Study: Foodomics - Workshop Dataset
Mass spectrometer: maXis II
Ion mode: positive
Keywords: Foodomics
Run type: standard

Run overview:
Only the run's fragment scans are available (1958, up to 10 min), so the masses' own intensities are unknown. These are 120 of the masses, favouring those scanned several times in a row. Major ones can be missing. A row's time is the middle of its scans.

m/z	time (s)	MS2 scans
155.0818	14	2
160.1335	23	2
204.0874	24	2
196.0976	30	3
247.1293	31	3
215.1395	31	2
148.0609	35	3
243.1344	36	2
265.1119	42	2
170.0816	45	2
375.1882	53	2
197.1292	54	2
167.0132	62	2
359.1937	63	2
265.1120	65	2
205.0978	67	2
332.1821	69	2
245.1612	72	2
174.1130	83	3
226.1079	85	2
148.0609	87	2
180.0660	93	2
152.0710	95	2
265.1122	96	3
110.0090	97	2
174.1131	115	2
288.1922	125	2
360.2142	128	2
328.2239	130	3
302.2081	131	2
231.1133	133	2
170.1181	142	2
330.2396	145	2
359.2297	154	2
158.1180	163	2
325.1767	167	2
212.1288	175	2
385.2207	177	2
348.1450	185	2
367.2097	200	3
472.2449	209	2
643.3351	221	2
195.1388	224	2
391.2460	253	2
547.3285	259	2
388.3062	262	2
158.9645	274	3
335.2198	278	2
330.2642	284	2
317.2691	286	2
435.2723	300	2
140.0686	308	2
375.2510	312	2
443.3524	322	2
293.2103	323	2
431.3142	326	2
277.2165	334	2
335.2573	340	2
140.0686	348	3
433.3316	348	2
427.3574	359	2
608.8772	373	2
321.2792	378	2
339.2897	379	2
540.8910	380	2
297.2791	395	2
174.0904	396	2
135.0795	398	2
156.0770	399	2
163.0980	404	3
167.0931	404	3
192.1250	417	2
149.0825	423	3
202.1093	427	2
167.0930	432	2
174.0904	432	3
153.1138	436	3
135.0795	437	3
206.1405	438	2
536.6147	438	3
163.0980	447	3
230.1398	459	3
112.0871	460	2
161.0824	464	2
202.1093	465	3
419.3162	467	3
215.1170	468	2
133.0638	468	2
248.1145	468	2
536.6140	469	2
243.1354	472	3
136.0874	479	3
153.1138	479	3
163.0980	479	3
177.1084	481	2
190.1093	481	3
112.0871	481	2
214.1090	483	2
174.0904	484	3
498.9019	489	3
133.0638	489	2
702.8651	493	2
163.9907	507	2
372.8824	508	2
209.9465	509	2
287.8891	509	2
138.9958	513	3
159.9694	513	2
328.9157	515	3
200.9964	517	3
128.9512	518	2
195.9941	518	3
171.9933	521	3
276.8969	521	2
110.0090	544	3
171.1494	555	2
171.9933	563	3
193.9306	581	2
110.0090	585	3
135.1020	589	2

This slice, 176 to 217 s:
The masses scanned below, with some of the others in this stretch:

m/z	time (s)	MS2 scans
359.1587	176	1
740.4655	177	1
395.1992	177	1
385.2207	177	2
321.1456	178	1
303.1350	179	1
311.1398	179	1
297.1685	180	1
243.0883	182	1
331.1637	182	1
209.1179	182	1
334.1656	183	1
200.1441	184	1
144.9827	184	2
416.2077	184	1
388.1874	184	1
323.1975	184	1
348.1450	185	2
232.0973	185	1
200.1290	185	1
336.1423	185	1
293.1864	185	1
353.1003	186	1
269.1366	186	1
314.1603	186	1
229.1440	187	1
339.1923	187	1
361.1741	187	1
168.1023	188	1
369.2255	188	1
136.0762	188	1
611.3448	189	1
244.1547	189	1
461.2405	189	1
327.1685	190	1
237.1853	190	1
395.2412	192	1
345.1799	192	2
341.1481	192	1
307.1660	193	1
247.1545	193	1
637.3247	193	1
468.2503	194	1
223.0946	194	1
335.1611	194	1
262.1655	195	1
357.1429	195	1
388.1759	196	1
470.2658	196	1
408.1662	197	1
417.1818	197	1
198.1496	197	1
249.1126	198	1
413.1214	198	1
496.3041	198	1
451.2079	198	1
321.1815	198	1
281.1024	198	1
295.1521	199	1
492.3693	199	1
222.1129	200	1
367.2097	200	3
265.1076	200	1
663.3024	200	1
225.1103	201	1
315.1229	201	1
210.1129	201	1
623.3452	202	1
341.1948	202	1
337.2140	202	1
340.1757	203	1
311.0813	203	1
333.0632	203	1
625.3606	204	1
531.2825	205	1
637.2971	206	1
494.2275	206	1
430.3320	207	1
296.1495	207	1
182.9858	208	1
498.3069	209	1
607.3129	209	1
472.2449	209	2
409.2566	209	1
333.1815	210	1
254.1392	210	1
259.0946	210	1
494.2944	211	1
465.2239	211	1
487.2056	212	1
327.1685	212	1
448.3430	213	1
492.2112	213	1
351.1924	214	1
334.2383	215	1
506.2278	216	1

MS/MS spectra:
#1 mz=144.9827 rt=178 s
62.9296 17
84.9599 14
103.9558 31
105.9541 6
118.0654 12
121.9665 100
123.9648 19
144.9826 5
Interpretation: Likely inorganic or metal-containing ion. Confidence 0.80.

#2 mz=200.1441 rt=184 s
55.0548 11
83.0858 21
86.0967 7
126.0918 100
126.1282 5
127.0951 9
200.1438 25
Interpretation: Fragments with one fitting formula: 55.0548 C4H7+. No formula scored well. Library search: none.

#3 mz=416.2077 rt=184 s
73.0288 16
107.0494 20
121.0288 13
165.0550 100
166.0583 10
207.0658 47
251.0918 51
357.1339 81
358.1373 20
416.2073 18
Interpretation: Precursor loses C3H9N to 357.1339. Ion formula probably C23H30NO6+. Confidence 0.55.

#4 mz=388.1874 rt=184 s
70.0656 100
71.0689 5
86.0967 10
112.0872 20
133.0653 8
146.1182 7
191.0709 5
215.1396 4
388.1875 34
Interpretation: Fragments with one fitting formula: 146.1182 C7H16NO2+, 112.0872 C5H10N3+, 86.0967 C5H12N+, 70.0656 C4H8N+. Often a marker: 70.0656 (proline immonium); isomers are possible. Formula candidates: C20H26N3O5+ 0.72. If right, neutral C20H25N3O5, [M+H]+. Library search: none.

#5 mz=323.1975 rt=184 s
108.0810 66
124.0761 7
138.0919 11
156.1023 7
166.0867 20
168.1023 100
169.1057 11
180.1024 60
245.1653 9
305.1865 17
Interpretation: Precursor loses H2O to 305.1865. Ion formula probably C17H27N2O4+. Confidence 0.64.

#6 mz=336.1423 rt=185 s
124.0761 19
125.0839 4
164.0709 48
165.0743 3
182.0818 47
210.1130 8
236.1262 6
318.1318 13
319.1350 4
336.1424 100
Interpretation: Precursor loses H2O to 318.1318. Likely formula C15H23NO6 ([M+Na]+, ion C15H23NNaO6+). This scan alone may not settle the call. Confidence 0.72.

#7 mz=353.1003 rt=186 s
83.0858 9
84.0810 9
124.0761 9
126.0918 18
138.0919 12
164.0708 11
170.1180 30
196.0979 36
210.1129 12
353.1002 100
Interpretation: Fragments with one fitting formula: 170.1180 C9H16NO2+, 138.0919 C8H12NO+, 126.0918 C7H12NO+, 124.0761 C7H10NO+, 83.0858 C6H11+. No formula scored well. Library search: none.

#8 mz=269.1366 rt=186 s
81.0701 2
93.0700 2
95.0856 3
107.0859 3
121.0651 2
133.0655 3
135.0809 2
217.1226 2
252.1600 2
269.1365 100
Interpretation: Ion formula probably C12H22NaO5+. This spectrum alone may not be enough to confirm it.

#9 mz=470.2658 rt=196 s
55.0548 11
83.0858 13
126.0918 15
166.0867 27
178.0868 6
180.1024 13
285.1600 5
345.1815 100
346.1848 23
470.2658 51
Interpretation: Fragments with one fitting formula: 126.0918 C7H12NO+, 83.0858 C6H11+, 55.0548 C4H7+. Formula candidates: C26H36N3O5+ 0.59. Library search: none.

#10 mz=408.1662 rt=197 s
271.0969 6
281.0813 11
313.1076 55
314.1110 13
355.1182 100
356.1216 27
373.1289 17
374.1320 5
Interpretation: Precursor loses H2O + NH3 to 373.1289. Fragments: 355.1182 C20H19O6+, 313.1076 C18H17O5+. [M+NH4]+ of C20H22O8; best candidate, uncertain: COc1cc(CCC(=O)O)cc(-c2cc(CCC(=O)O)cc(OC)c2O)c1O. Confidence 0.64.
Possible structures for C20H22O8 [M+NH4]+ (probability): COc1cc(CCC(=O)O)cc(-c2cc(CCC(=O)O)cc(OC)c2O)c1O 0.64; something else 0.36

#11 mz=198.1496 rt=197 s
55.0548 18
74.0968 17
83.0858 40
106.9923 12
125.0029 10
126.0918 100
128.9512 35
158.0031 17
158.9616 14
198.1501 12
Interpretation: Fragments: 126.0918 C7H12NO+, 83.0858 C6H11+. Ion formula probably C11H20NO2+. Confidence 0.66.

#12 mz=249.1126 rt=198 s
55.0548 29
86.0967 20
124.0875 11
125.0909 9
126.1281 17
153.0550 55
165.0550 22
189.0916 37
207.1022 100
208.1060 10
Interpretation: Precursor loses C2H2O to 207.1022, C2H4O2 to 189.0916. Fragments with one fitting formula: 153.0550 C8H9O3+, 124.0875 C6H10N3+, 86.0967 C5H12N+, 55.0548 C4H7+. Often a marker: 86.0967 (leucine or isoleucine immonium); isomers are possible. No formula scored well. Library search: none.

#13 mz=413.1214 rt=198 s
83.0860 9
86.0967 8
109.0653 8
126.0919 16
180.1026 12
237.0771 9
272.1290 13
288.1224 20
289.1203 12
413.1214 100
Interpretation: Comes out with scan 10, and together they fit one molecule, C20H22O8, as [M+NH4]+ there and [M+Na]+ here. Going by this scan only: Fragments with one fitting formula: 126.0919 C7H12NO+, 109.0653 C7H9O+, 86.0967 C5H12N+, 83.0860 C6H11+. Often a marker: 86.0967 (leucine or isoleucine immonium); isomers are possible. No formula scored well. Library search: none.

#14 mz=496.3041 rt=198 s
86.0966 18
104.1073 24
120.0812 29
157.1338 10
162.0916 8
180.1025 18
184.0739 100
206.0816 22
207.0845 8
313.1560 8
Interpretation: Assigned ions: 184.0739 C5H15NO4P+, 120.0812 C8H10N+, 104.1073 C5H14NO+. Likely formula C23H46NO8P ([M+H]+, ion C23H47NO8P+). Confidence 0.92.

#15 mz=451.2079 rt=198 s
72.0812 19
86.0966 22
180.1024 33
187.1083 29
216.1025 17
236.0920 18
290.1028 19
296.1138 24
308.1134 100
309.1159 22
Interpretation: Peaks explained: 308.1134 C15H18NO6+, 296.1138 C14H18NO6+, 187.1083 C8H15N2O3+, 180.1024 C10H14NO2+. Ion formula probably C22H31N2O8+. Confidence 0.83.

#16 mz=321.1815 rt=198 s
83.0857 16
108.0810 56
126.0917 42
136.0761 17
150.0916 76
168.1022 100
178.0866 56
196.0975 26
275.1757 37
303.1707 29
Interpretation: Ion formula C17H25N2O4+; adduct and structure open. Confidence 1.00.

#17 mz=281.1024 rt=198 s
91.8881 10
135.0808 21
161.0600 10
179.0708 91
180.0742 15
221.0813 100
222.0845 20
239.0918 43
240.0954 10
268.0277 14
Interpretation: Precursor loses C2H2O to 239.0918, C2H4O2 to 221.0813. Fragment formulas: 221.0813 C12H13O4+, 179.0708 C10H11O3+. Likely formula C14H16O6 ([M+H]+, ion C14H17O6+). Confidence 0.82.

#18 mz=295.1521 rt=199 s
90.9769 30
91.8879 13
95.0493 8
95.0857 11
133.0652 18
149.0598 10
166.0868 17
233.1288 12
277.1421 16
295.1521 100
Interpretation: Precursor loses H2O to 277.1421. Fragments with one fitting formula: 95.0857 C7H11+, 95.0493 C6H7O+. No formula scored well. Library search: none.

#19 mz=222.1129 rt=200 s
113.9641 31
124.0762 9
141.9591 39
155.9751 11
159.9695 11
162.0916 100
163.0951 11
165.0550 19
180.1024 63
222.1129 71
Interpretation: Ion formula C12H16NO3+; adduct and structure open. Confidence 0.96.

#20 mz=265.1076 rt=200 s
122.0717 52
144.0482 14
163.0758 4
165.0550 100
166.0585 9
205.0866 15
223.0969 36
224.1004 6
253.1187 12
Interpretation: Precursor loses C2H2O to 223.0969, C2H4O2 to 205.0866. Ion formula probably C14H17O5+. Confidence 0.56.

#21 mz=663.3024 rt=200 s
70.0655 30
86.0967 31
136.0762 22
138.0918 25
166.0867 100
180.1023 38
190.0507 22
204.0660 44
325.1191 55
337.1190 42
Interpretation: Likely formula C35H42N4O9 ([M+H]+, ion C35H43N4O9+). Confidence 0.72.
Possible structures for C35H42N4O9 [M+H]+ (probability): COC(=O)C1C(=O)c2c([nH]c(Cc3[nH]c(C=O)c(C)c3CCO)c2C)C1c1[nH]c(CC2NC(=O)C(CCO)=C2C)c(C)c1CCC(=O)O (in silico) 0.13; CC(=O)CCc1c(C2c3[nH]c(Cc4[nH]c(C=O)c(C)c4CCO)c(C)c3C(=O)C2C(=O)O)[nH]c(CC2NC(=O)C(C(O)CO)=C2C)c1C 0.03; something else 0.84

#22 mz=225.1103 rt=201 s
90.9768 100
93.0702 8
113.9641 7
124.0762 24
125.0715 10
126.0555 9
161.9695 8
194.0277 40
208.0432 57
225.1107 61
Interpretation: Ion formula probably C10H18NaO4+. This spectrum alone may not be enough to confirm it. Much of the strong signal is not assigned to this ion.

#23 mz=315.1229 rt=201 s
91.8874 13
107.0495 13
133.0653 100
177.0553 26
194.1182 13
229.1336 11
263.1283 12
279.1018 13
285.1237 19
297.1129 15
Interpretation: Precursor loses H2O to 297.1129, 2 H2O to 279.1018. Likely formula C18H18O5 ([M+H]+, ion C18H19O5+). Confidence 0.78.
Possible structures for C18H18O5 [M+H]+ (probability): 5-Hydroxyenterolactone, O=C1OCC(Cc2cccc(O)c2)C1Cc1cc(O)cc(O)c1 0.20; 6-Hydroxyenterolactone, O=C1OCC(Cc2cccc(O)c2)C1Cc1cc(O)ccc1O 0.10; 4-Hydroxyenterolactone, O=C1OCC(Cc2cccc(O)c2)C1Cc1ccc(O)c(O)c1 0.09; 2-Hydroxyenterolactone, O=C1OCC(Cc2cccc(O)c2)C1Cc1cccc(O)c1O 0.05; 3-hydroxy-3,4-bis[(3-hydroxyphenyl)methyl]oxolan-2-one, O=C1OCC(Cc2cccc(O)c2)C1(O)Cc1cccc(O)c1 0.04; something else 0.52

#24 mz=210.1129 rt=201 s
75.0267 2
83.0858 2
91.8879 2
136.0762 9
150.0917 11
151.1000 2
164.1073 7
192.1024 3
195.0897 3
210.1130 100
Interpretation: Assigned ions: 192.1024 C11H14NO2+, 164.1073 C10H14NO+, 150.0917 C9H12NO+, 136.0762 C8H10NO+. Ion formula C11H16NO3+; adduct and structure open. Confidence 0.99.

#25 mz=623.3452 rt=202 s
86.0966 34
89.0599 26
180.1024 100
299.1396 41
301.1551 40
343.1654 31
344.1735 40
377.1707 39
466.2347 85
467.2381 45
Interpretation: Fragments with one fitting formula: 89.0599 C4H9O2+, 86.0966 C5H12N+. Often a marker: 89.0599 (polyethylene glycol unit), 86.0966 (leucine or isoleucine immonium); isomers are possible. No formula scored well. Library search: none.

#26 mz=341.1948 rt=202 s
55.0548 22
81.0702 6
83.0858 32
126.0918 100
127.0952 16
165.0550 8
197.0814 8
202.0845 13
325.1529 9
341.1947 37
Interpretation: Ion formula probably C18H29O6+. This spectrum alone may not be enough to confirm it.

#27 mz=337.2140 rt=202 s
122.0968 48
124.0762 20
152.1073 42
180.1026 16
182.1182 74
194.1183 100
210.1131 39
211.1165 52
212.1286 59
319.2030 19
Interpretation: Precursor loses H2O to 319.2030. Fragments with one fitting formula: 152.1073 C9H14NO+, 124.0762 C7H10NO+, 122.0968 C8H12N+. Formula candidates: C18H29N2O4+ 0.59. If right, neutral C18H28N2O4, [M+H]+. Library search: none.

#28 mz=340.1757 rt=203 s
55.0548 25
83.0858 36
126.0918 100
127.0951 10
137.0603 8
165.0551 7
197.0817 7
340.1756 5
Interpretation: Ion formula probably C17H26NO6+. Confidence 0.86.

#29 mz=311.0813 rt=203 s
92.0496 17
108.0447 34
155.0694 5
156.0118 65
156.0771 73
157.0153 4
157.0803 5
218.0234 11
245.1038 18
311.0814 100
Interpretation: Assigned product ions: 156.0771 C6H10N3O2+, 156.0118 C6H6NO2S+, 108.0447 C6H6NO+. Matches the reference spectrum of Sulfadimethoxine. Formula C12H14N4O4S, ion [M+H]+, structure COc1cc(NS(=O)(=O)c2ccc(N)cc2)nc(OC)n1. Could also be Sulfadoxine (COc1ncnc(NS(=O)(=O)c2ccc(N)cc2)c1OC).

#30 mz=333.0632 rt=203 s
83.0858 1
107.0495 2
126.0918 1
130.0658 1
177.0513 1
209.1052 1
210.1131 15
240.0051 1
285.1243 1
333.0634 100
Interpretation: Appears at about the same time as scan 29, and the two masses fit one molecule, C12H14N4O4S, as [M+H]+ there and [M+Na]+ here. The ion is then C12H14N4NaO4S+.

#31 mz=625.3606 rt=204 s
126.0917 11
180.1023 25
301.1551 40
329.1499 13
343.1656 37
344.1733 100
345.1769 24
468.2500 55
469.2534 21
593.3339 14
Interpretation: Likely formula C34H48N4O7 ([M+H]+, ion C34H49N4O7+). Confidence 0.96.

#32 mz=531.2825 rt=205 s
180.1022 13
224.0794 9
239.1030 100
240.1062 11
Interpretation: Formula candidates: C27H39N4O7+ 0.18. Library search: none.

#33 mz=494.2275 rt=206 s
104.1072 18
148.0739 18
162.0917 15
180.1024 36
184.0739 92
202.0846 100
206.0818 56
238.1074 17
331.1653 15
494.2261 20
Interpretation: Fragments with one fitting formula: 104.1072 C5H14NO+. Often a marker: 104.1072 (choline); isomers are possible. No formula scored well. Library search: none.

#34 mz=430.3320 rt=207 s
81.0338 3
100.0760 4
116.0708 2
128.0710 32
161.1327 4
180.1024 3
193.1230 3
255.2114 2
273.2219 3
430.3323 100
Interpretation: Ion formula C27H44NO3+; adduct and structure open. Confidence 0.94.

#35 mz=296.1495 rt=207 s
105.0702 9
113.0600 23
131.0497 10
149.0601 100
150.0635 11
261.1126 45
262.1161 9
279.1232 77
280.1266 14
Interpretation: Likely formula C15H18O5 ([M+NH4]+, ion C15H22NO5+). Confidence 0.99.
Possible structures for C15H18O5 [M+NH4]+ (probability): CC(CC(=O)CC(C)c1ccc(C(=O)O)cc1)C(=O)O (in silico) 0.12; something else 0.88

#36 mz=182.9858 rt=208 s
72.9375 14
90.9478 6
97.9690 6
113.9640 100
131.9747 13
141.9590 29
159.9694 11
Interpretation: Likely inorganic or metal-containing ion. Confidence 0.80.

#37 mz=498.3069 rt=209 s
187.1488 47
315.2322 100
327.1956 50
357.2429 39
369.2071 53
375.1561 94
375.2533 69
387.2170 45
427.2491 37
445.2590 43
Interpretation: Ion formula C26H44NO8+; adduct and structure open. Confidence 0.93.

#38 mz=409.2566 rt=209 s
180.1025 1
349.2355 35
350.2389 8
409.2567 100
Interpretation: Likely formula C21H38O6 ([M+Na]+, ion C21H38NaO6+). Confidence 0.98. Class: Fatty Acyls.
Possible structures for C21H38O6 [M+Na]+ (probability): CCCCCC1OC(C(CCCCCCCC(=O)OC)OC(C)=O)CC1O 0.11; 8-acetyloxy-2,2,14,14-tetramethylpentadecanedioic acid, CC(=O)OC(CCCCCC(C)(C)C(=O)O)CCCCCC(C)(C)C(=O)O 0.06; something else 0.83

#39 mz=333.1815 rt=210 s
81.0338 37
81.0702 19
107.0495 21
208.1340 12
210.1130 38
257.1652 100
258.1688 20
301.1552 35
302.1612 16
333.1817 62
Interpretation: Precursor loses CH4O to 301.1552. Formula candidates: C18H25N2O4+ 0.89. If right, neutral C18H24N2O4, [M+H]+. Assuming C18H25N2O4+: assigned product ions: 257.1652 C16H21N2O+, 210.1130 C11H16NO3+. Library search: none.

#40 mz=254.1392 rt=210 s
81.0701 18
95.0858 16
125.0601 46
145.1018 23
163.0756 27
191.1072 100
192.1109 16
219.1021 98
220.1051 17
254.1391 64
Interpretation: Precursor loses H2O + NH3 to 219.1021, C3H9NO2 to 163.0756. [M+NH4]+ of C13H16O4; best candidate, uncertain: Ibuprofen carboxy acid, CC(Cc1ccc(C(C)C(=O)O)cc1)C(=O)O. Confidence 0.62.
Possible structures for C13H16O4 [M+NH4]+ (probability): Ibuprofen carboxy acid, CC(Cc1ccc(C(C)C(=O)O)cc1)C(=O)O 0.62; something else 0.38

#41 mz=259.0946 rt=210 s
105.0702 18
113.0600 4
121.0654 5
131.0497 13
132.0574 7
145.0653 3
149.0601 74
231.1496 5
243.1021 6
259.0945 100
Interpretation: Appears at about the same time as scan 40, and the two masses fit one molecule, C13H16O4, as [M+NH4]+ there and [M+Na]+ here. That would make the ion C13H16NaO4+.

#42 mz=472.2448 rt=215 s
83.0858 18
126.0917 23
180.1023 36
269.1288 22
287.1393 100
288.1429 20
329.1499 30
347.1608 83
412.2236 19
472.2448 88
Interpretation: Likely formula C25H33N3O6 ([M+H]+, ion C25H34N3O6+). Confidence 0.92. Class: Tetrapyrroles and derivatives.

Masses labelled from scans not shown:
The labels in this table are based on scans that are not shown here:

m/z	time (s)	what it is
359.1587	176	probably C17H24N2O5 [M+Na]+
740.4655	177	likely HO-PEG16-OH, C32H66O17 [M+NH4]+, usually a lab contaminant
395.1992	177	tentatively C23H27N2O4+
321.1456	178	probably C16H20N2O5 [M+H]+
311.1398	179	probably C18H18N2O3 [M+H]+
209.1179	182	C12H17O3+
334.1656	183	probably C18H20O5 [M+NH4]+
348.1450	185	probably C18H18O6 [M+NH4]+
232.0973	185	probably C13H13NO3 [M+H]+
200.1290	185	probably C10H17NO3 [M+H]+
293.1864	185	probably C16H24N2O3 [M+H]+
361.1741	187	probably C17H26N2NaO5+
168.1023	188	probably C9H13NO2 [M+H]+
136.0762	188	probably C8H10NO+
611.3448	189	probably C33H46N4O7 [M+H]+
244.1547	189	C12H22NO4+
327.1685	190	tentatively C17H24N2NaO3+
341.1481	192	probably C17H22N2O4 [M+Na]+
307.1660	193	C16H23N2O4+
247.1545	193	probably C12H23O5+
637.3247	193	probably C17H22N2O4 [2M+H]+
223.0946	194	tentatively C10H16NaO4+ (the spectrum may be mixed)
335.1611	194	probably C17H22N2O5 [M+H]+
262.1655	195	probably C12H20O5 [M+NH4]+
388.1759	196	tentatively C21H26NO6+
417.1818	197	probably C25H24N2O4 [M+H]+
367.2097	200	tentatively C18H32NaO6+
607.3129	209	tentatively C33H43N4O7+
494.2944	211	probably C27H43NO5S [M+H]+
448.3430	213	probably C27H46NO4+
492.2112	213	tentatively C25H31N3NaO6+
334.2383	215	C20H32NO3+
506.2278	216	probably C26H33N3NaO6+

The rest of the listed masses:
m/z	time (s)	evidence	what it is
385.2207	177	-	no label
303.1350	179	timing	probably [M+H-H2O]+ of the molecule that gives 321.1456 (C16H20N2O5)
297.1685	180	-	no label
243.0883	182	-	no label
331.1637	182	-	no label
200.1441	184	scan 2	no label
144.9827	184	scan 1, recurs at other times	probably an inorganic or metal-containing ion (perhaps background, or a peak's tail)
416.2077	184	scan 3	tentatively C23H30NO6+
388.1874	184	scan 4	no label
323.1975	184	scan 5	tentatively C17H27N2O4+
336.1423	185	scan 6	probably C15H23NO6 [M+Na]+
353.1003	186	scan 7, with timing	probably [M+Na]+ of the molecule that gives 348.1450 (C18H18O6)
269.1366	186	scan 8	tentatively C12H22NaO5+
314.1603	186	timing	probably [M+H]+ of the molecule that gives 336.1423 (C15H23NO6)
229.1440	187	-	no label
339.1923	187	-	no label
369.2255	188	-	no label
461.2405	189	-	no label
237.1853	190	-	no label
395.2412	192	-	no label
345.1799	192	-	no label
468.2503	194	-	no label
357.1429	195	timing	probably [M+Na]+ of the molecule that gives 335.1611 (C17H22N2O5)
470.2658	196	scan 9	no label
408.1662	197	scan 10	tentatively COc1cc(CCC(=O)O)cc(-c2cc(CCC(=O)O)cc(OC)c2O)c1O, C20H22O8 [M+NH4]+
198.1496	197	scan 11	tentatively C11H20NO2+
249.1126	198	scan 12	no label
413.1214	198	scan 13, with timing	probably [M+Na]+ of the molecule that gives 408.1662 (C20H22O8)
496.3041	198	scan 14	probably C23H46NO8P [M+H]+
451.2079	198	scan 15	tentatively C22H31N2O8+
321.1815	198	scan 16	C17H25N2O4+
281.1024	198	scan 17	probably C14H16O6 [M+H]+
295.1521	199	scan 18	no label
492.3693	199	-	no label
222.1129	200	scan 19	C12H16NO3+
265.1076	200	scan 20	tentatively C14H17O5+
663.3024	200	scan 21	probably C35H42N4O9 [M+H]+
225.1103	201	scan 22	tentatively C10H18NaO4+ (the spectrum may be mixed)
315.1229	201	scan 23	probably C18H18O5 [M+H]+
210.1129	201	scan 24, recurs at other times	C11H16NO3+ (perhaps background, or a peak's tail)
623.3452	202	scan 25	no label
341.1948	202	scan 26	tentatively C18H29O6+
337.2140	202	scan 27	no label
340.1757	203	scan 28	tentatively C17H26NO6+
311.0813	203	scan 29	putatively Sulfadimethoxine or an isomer, C12H14N4O4S [M+H]+, often an added standard
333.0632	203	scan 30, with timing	probably [M+Na]+ of the molecule that gives 311.0813 (putatively Sulfadimethoxine or an isomer), often an added standard
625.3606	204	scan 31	probably C34H48N4O7 [M+H]+
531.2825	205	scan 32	no label
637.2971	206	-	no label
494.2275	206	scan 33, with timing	probably [M+Na]+ of the molecule that gives 472.2449 (C25H33N3O6)
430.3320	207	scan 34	C27H44NO3+
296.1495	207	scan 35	probably C15H18O5 [M+NH4]+
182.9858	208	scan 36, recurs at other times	probably an inorganic or metal-containing ion (perhaps background, or a peak's tail)
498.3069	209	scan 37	C26H44NO8+
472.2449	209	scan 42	probably C25H33N3O6 [M+H]+
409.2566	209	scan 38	probably C21H38O6 [M+Na]+
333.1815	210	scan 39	no label
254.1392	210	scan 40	tentatively Ibuprofen carboxy acid, C13H16O4 [M+NH4]+
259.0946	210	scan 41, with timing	probably [M+Na]+ of the molecule that gives 254.1392 (tentatively Ibuprofen carboxy acid)
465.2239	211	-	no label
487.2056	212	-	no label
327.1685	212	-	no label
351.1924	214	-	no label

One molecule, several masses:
- At 178 s, 2 masses probably come from one molecule, C16H20N2O5: 321.1456 [M+H]+ and 303.1350 [M+H-H2O]+.
- At 185 s, 2 masses probably come from one molecule, C18H18O6: 348.1450 [M+NH4]+ and 353.1003 [M+Na]+.
- At 185 s, 2 masses probably come from one molecule, C15H23NO6: 336.1423 [M+Na]+ and 314.1603 [M+H]+.
- At 194 s, 2 masses probably come from one molecule, C17H22N2O5: 335.1611 [M+H]+ and 357.1429 [M+Na]+.
- At 197 s, 2 masses probably come from one molecule, tentatively COc1cc(CCC(=O)O)cc(-c2cc(CCC(=O)O)cc(OC)c2O)c1O (C20H22O8): 408.1662 [M+NH4]+ and 413.1214 [M+Na]+.
- At 203 s, 2 masses probably come from one molecule, putatively Sulfadimethoxine or an isomer (C12H14N4O4S), often an added standard: 311.0813 [M+H]+ and 333.0632 [M+Na]+.
- At 209 s, 2 masses probably come from one molecule, C25H33N3O6: 472.2449 [M+H]+ and 494.2275 [M+Na]+.
- At 210 s, 2 masses probably come from one molecule, tentatively Ibuprofen carboxy acid (C13H16O4): 254.1392 [M+NH4]+ and 259.0946 [M+Na]+.